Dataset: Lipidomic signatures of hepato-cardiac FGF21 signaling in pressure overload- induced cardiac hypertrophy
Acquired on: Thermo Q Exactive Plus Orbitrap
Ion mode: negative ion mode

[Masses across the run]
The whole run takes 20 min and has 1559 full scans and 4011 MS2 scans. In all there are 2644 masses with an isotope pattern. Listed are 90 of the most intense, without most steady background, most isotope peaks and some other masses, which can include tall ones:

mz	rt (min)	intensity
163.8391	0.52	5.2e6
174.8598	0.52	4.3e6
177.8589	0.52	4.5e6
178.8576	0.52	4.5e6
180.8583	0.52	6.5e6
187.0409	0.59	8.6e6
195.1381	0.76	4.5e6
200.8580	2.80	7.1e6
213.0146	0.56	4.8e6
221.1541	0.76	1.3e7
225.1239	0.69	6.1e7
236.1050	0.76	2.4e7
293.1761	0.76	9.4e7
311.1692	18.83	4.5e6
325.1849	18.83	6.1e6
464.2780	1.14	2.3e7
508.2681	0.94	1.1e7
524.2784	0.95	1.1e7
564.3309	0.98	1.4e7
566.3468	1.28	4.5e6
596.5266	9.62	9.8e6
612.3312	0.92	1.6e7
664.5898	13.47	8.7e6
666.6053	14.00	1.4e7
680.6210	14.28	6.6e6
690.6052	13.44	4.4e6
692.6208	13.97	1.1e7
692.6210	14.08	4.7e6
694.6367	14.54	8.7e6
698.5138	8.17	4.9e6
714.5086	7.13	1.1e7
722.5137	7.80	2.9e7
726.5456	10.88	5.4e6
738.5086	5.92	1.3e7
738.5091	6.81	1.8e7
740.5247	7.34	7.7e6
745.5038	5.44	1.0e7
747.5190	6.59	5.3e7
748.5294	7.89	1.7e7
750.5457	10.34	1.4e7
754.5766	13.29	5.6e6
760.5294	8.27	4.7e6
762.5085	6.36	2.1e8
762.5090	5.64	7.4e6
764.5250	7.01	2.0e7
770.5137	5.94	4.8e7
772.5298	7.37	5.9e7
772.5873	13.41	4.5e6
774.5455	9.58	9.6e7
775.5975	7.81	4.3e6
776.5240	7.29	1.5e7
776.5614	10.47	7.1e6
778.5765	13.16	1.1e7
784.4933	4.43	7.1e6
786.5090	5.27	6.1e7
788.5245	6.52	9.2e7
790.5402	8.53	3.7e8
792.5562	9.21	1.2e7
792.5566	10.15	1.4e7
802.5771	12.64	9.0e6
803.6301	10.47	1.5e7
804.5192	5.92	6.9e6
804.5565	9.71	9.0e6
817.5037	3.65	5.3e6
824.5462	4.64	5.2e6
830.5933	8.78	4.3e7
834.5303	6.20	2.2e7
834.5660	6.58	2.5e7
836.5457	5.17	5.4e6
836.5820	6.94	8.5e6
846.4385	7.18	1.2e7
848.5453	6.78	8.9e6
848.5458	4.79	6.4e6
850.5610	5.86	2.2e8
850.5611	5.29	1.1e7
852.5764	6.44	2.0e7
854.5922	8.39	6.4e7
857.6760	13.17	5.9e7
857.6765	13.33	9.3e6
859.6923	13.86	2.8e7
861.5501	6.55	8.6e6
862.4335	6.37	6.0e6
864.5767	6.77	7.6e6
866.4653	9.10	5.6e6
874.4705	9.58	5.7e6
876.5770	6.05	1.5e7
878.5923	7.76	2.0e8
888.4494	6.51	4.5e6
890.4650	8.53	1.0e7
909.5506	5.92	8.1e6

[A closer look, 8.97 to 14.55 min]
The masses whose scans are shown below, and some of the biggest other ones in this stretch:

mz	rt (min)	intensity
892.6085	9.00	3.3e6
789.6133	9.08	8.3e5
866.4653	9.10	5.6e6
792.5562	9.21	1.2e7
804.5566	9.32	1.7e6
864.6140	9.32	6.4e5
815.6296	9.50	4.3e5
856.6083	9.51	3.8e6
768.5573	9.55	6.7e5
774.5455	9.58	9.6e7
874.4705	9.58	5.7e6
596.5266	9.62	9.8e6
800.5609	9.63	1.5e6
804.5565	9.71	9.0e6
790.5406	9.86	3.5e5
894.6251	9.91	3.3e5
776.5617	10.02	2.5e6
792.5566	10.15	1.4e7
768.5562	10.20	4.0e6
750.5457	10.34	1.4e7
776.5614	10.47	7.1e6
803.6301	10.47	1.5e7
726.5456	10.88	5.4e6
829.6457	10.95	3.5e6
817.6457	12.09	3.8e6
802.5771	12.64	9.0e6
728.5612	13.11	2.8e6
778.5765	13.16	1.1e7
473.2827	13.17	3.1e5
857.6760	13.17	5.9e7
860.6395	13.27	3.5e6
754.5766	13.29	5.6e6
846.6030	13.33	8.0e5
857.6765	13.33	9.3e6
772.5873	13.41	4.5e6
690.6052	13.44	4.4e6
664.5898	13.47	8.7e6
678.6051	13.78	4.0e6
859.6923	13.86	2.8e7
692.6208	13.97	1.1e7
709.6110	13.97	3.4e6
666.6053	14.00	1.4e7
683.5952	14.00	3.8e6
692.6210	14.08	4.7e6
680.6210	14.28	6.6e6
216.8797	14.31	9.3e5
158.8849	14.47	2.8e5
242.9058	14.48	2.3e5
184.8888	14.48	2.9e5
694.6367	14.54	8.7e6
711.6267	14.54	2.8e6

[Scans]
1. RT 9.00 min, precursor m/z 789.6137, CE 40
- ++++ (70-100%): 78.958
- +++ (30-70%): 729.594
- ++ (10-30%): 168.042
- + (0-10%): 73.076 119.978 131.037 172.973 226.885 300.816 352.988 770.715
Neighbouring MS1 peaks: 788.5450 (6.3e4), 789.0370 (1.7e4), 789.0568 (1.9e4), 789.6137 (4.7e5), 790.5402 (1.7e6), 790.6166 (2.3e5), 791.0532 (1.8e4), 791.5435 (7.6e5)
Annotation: Lipid: SM 37:1;O2 (C42H85N2O6P, [M+HCOO]-).
Fragment ions: 168.042: C8H8O4-•

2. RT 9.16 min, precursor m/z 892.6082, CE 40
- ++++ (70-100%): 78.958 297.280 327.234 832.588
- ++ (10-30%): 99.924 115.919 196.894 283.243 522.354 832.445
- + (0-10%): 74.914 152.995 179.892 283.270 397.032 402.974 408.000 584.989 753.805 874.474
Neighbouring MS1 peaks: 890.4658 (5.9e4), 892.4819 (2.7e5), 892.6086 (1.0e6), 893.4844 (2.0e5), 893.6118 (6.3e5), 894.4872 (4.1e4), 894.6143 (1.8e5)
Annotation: [M+HCOO]- of PC 19:0_22:6, C49H86NO8P (rule-based lipid annotation).
Fragment ions: 152.995: C3H6O5P- | 283.243: C21H31- | 297.280: C19H37O2- | 327.234: C22H31O2- | 397.032: C16H14O10P- | 522.354: C30H50O7-• | 832.588: C48H83NO8P-

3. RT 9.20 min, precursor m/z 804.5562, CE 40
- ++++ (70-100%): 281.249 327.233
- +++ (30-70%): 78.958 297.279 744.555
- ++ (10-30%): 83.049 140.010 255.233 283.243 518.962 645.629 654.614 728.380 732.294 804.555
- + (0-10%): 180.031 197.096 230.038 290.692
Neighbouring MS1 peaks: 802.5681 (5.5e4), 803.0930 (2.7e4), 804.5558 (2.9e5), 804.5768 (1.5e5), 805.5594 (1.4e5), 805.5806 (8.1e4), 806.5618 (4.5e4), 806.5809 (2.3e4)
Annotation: Lipid: PE 19:0_22:6 (C46H80NO8P, [M-H]-).
Fragment ions: 180.031: C8H6NO4- | 197.096: C14H13O- | 255.233: C16H31O2- | 281.249: C18H33O2- | 283.243: C21H31- | 297.279: C19H37O2- | 327.233: C22H31O2- | 804.555: C46H79NO8P- (precursor)

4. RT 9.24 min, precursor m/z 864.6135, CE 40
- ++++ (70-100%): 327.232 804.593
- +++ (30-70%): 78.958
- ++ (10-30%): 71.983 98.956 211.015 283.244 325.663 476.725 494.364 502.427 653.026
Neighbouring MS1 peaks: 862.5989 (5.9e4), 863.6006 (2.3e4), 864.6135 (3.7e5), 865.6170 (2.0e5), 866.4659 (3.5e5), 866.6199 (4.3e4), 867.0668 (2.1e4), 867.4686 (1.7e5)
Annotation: [M+HCOO]- of PC O-40:6, C48H86NO7P.
Fragment ions: 283.244: C21H31- | 327.232: C22H31O2- | 494.364: C32H48NO3- | 502.427: C32H56NO3- | 804.593: C47H83NO7P-

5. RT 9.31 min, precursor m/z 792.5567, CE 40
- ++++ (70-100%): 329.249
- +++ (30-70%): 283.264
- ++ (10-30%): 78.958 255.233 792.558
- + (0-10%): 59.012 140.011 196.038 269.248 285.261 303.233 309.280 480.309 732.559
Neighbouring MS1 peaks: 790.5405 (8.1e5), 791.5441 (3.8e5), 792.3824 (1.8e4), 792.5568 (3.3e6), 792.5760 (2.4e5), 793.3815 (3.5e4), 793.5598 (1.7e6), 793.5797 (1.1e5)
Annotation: PE 18:0_22:5, C45H80NO8P, [M-H]-; phosphatidylethanolamine by its class-specific fragments.
Fragment ions: 196.038: C5H11NO5P- | 255.233: C16H31O2- | 269.248: C17H33O2- | 283.264: C18H35O2- | 329.249: C22H33O2- | 480.309: C23H47NO7P- | 792.558: C45H79NO8P- (precursor)

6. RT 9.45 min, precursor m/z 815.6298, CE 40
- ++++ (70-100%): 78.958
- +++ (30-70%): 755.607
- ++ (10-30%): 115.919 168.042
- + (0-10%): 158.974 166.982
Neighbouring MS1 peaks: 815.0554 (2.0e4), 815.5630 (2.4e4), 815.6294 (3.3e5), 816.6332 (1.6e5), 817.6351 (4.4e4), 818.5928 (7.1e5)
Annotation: Fragments are those of a sphingomyelin. Mass fits SM 39:2;O2, C44H87N2O6P, as [M+HCOO]-.
Fragment ions: 168.042: C4H11NO4P- | 755.607: C43H84N2O6P-

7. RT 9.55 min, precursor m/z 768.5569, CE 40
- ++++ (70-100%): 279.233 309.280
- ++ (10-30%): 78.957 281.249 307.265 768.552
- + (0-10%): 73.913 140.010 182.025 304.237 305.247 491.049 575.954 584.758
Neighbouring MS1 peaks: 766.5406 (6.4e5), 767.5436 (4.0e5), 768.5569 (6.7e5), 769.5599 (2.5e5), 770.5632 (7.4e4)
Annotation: Ion C43H79NO8P-, likely [M-H]- of C43H80NO8P; structure open. Likely class: Glycerophospholipids.
Fragment ions: 279.233: C18H31O2- | 281.249: C18H33O2- | 307.265: C20H35O2- | 309.280: C20H37O2- | 768.552: C43H79NO8P- (precursor)

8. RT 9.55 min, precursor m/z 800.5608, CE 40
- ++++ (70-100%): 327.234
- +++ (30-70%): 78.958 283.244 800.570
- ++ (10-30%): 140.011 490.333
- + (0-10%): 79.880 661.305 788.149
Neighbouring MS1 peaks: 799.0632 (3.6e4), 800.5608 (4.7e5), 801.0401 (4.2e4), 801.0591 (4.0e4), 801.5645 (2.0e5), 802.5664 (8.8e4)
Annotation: Ion C47H79NO7P-, likely [M-H]- of C47H80NO7P; structure open.
Fragment ions: 140.011: C2H7NO4P- | 283.244: C21H31- | 327.234: C22H31O2- | 490.333: C32H44NO3-

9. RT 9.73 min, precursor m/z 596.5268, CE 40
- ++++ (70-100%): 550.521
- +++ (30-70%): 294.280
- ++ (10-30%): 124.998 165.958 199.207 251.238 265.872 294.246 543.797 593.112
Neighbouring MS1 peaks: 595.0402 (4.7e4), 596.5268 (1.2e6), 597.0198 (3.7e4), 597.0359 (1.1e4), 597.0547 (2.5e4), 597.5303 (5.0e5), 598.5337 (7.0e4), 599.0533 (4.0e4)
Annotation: Ion formula C36H70NO5-; adduct and structure open. Likely class: Sphingolipids.
Fragment ions: 199.207: C13H27O- | 251.238: C17H31O- | 294.280: C19H36NO- | 550.521: C35H68NO3-

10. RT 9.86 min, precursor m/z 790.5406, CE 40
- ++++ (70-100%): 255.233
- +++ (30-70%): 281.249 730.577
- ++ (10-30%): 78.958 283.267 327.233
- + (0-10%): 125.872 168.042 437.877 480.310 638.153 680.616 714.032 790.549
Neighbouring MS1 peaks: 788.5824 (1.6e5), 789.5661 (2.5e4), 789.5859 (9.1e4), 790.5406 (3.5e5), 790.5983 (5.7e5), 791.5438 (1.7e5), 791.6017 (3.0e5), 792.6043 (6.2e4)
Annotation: Ion C45H77NO8P-, likely [M-H]- of C45H78NO8P; structure open. Likely class: Glycerophospholipids.
Fragment ions: 255.233: C16H31O2- | 281.249: C18H33O2- | 327.233: C22H31O2-

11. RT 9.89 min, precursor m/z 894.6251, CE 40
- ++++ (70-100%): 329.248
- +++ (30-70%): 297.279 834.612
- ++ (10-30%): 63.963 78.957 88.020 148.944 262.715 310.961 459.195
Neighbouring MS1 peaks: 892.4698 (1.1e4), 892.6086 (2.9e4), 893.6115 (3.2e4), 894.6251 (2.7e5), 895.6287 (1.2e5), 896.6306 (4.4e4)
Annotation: Ion C50H89NO10P-, likely [M+HCOO]- of C49H88NO8P; structure open. Likely class: Glycerophospholipids.
Fragment ions: 297.279: C19H37O2- | 329.248: C22H33O2-

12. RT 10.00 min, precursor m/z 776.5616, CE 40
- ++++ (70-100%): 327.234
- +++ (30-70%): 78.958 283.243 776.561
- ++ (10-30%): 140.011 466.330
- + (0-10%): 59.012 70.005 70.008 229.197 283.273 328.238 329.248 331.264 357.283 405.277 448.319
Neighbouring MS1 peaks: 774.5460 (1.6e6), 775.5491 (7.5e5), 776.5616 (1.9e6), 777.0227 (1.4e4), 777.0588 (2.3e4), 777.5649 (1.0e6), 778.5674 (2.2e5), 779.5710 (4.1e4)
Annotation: Ion C45H79NO7P-, likely [M-H]- of C45H80NO7P; structure open. Likely class: Glycerophospholipids.
Fragment ions: 140.011: C6H4O4-• | 229.197: C17H25- | 283.243: C21H31- | 327.234: C22H31O2- | 329.248: C22H33O2- | 448.319: C23H47NO5P- | 466.330: C23H49NO6P- | 776.561: C45H79NO7P- (precursor)

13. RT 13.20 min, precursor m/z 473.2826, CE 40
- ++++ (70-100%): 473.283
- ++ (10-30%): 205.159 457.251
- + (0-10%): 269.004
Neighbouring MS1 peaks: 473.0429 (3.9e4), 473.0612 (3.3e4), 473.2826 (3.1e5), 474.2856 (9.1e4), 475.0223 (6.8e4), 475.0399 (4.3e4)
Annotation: Ion formula probably C28H42O4P-.
Fragment ions: 205.159: C14H21O- | 457.251: C27H38O4P- | 473.283: C28H42O4P- (precursor)
Chance of each structure for C28H43O4P [M-H]-: CC(C)(C)CC(C)(C)c1ccc(OP(=O)(O)Oc2ccc(C(C)(C)CC(C)(C)C)cc2)cc1, p=0.33 | something else, p=0.67

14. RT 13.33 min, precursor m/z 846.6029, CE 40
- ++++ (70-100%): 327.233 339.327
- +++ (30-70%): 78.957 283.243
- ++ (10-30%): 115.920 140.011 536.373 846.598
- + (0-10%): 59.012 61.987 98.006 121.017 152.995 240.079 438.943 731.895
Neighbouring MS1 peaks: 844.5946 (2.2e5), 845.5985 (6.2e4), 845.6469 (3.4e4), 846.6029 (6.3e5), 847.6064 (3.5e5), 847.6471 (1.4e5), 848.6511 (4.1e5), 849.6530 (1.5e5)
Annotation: Fragments are those of a phosphatidylethanolamine. Mass fits PE 22:0_22:6, C49H86NO8P, as [M-H]-.
Fragment ions: 140.011: C2H7NO4P- | 240.079: C11H15NO3P- | 283.243: C21H31- | 327.233: C22H31O2- | 339.327: C22H43O2- | 846.598: C49H85NO8P- (precursor)

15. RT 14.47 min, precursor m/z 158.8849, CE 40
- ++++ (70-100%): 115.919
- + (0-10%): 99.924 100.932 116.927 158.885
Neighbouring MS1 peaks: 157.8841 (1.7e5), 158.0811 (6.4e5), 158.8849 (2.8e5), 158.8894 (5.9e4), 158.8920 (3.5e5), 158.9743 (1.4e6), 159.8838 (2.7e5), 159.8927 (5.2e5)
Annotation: Reads as inorganic or metal-containing ion. The spectrum may be mixed.

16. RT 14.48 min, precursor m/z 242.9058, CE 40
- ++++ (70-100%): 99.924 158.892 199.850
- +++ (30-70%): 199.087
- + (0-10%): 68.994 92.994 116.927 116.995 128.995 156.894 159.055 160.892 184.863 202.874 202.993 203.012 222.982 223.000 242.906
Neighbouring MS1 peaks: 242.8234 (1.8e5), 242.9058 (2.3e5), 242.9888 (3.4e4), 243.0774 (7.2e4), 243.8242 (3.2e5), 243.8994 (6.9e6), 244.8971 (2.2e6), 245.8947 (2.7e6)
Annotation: Reads as inorganic or metal-containing ion. The spectrum may be mixed.

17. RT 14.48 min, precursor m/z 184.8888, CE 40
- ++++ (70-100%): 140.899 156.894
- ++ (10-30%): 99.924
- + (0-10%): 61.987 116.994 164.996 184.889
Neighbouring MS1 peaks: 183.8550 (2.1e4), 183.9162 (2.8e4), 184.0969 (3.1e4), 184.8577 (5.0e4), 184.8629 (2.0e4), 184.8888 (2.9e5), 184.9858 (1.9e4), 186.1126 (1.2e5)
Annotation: Reads as inorganic or metal-containing ion.

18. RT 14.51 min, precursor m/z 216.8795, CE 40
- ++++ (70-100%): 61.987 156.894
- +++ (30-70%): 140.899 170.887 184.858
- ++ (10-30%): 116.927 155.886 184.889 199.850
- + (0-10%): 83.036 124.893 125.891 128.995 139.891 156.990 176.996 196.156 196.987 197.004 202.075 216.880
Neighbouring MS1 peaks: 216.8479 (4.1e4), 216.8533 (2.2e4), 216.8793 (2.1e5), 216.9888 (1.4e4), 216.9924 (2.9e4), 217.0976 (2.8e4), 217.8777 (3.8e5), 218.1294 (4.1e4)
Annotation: Reads as inorganic or metal-containing ion.

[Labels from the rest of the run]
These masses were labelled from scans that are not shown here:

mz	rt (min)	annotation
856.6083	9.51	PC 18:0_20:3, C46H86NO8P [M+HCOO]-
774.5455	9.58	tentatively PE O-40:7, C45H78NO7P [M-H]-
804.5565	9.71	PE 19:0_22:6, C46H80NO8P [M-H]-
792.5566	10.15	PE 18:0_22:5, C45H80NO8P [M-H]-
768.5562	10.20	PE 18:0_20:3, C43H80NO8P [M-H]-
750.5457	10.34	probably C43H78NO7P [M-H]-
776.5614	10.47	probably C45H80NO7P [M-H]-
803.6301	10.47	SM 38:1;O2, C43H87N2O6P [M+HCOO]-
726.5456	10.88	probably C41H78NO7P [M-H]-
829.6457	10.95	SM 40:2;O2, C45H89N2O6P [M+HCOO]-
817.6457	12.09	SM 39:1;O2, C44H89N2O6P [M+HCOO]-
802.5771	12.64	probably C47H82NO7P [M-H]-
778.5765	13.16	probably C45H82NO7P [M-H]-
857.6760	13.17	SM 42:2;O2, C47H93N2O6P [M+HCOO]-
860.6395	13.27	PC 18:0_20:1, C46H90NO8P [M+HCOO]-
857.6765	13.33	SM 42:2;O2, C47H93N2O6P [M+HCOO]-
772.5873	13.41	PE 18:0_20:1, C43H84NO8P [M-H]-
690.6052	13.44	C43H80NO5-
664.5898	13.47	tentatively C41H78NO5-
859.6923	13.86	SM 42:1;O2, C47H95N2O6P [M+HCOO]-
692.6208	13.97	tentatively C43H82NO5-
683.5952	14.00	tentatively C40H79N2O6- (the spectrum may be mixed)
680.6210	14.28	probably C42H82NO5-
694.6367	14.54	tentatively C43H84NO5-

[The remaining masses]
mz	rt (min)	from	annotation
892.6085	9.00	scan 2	PC 19:0_22:6, C49H86NO8P [M+HCOO]-
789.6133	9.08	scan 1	SM 37:1;O2, C42H85N2O6P [M+HCOO]-
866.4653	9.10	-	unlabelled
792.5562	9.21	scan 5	PE 18:0_22:5, C45H80NO8P [M-H]-
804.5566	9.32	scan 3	PE 19:0_22:6, C46H80NO8P [M-H]-
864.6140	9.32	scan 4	PC O-40:6, C48H86NO7P [M+HCOO]-
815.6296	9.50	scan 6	SM 39:2;O2, C44H87N2O6P [M+HCOO]-
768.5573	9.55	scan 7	probably C43H80NO8P [M-H]-
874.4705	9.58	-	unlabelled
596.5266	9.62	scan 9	C36H70NO5-
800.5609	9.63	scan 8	probably C47H80NO7P [M-H]-
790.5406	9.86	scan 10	probably C45H78NO8P [M-H]-
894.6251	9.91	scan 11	probably C49H88NO8P [M+HCOO]-
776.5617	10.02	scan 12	probably C45H80NO7P [M-H]-
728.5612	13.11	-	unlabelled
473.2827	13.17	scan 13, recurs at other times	tentatively C28H42O4P- (perhaps background, or a peak's tail)
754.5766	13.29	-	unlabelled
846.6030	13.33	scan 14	PE 22:0_22:6, C49H86NO8P [M-H]-
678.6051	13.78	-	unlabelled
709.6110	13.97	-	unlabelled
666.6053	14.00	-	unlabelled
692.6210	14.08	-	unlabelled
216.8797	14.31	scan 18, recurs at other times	probably an inorganic or metal-containing ion (perhaps background, or a peak's tail)
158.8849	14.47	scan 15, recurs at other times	probably an inorganic or metal-containing ion (perhaps background, or a peak's tail)
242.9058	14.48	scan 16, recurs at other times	probably an inorganic or metal-containing ion (perhaps background, or a peak's tail)
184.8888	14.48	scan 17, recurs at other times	probably an inorganic or metal-containing ion (perhaps background, or a peak's tail)
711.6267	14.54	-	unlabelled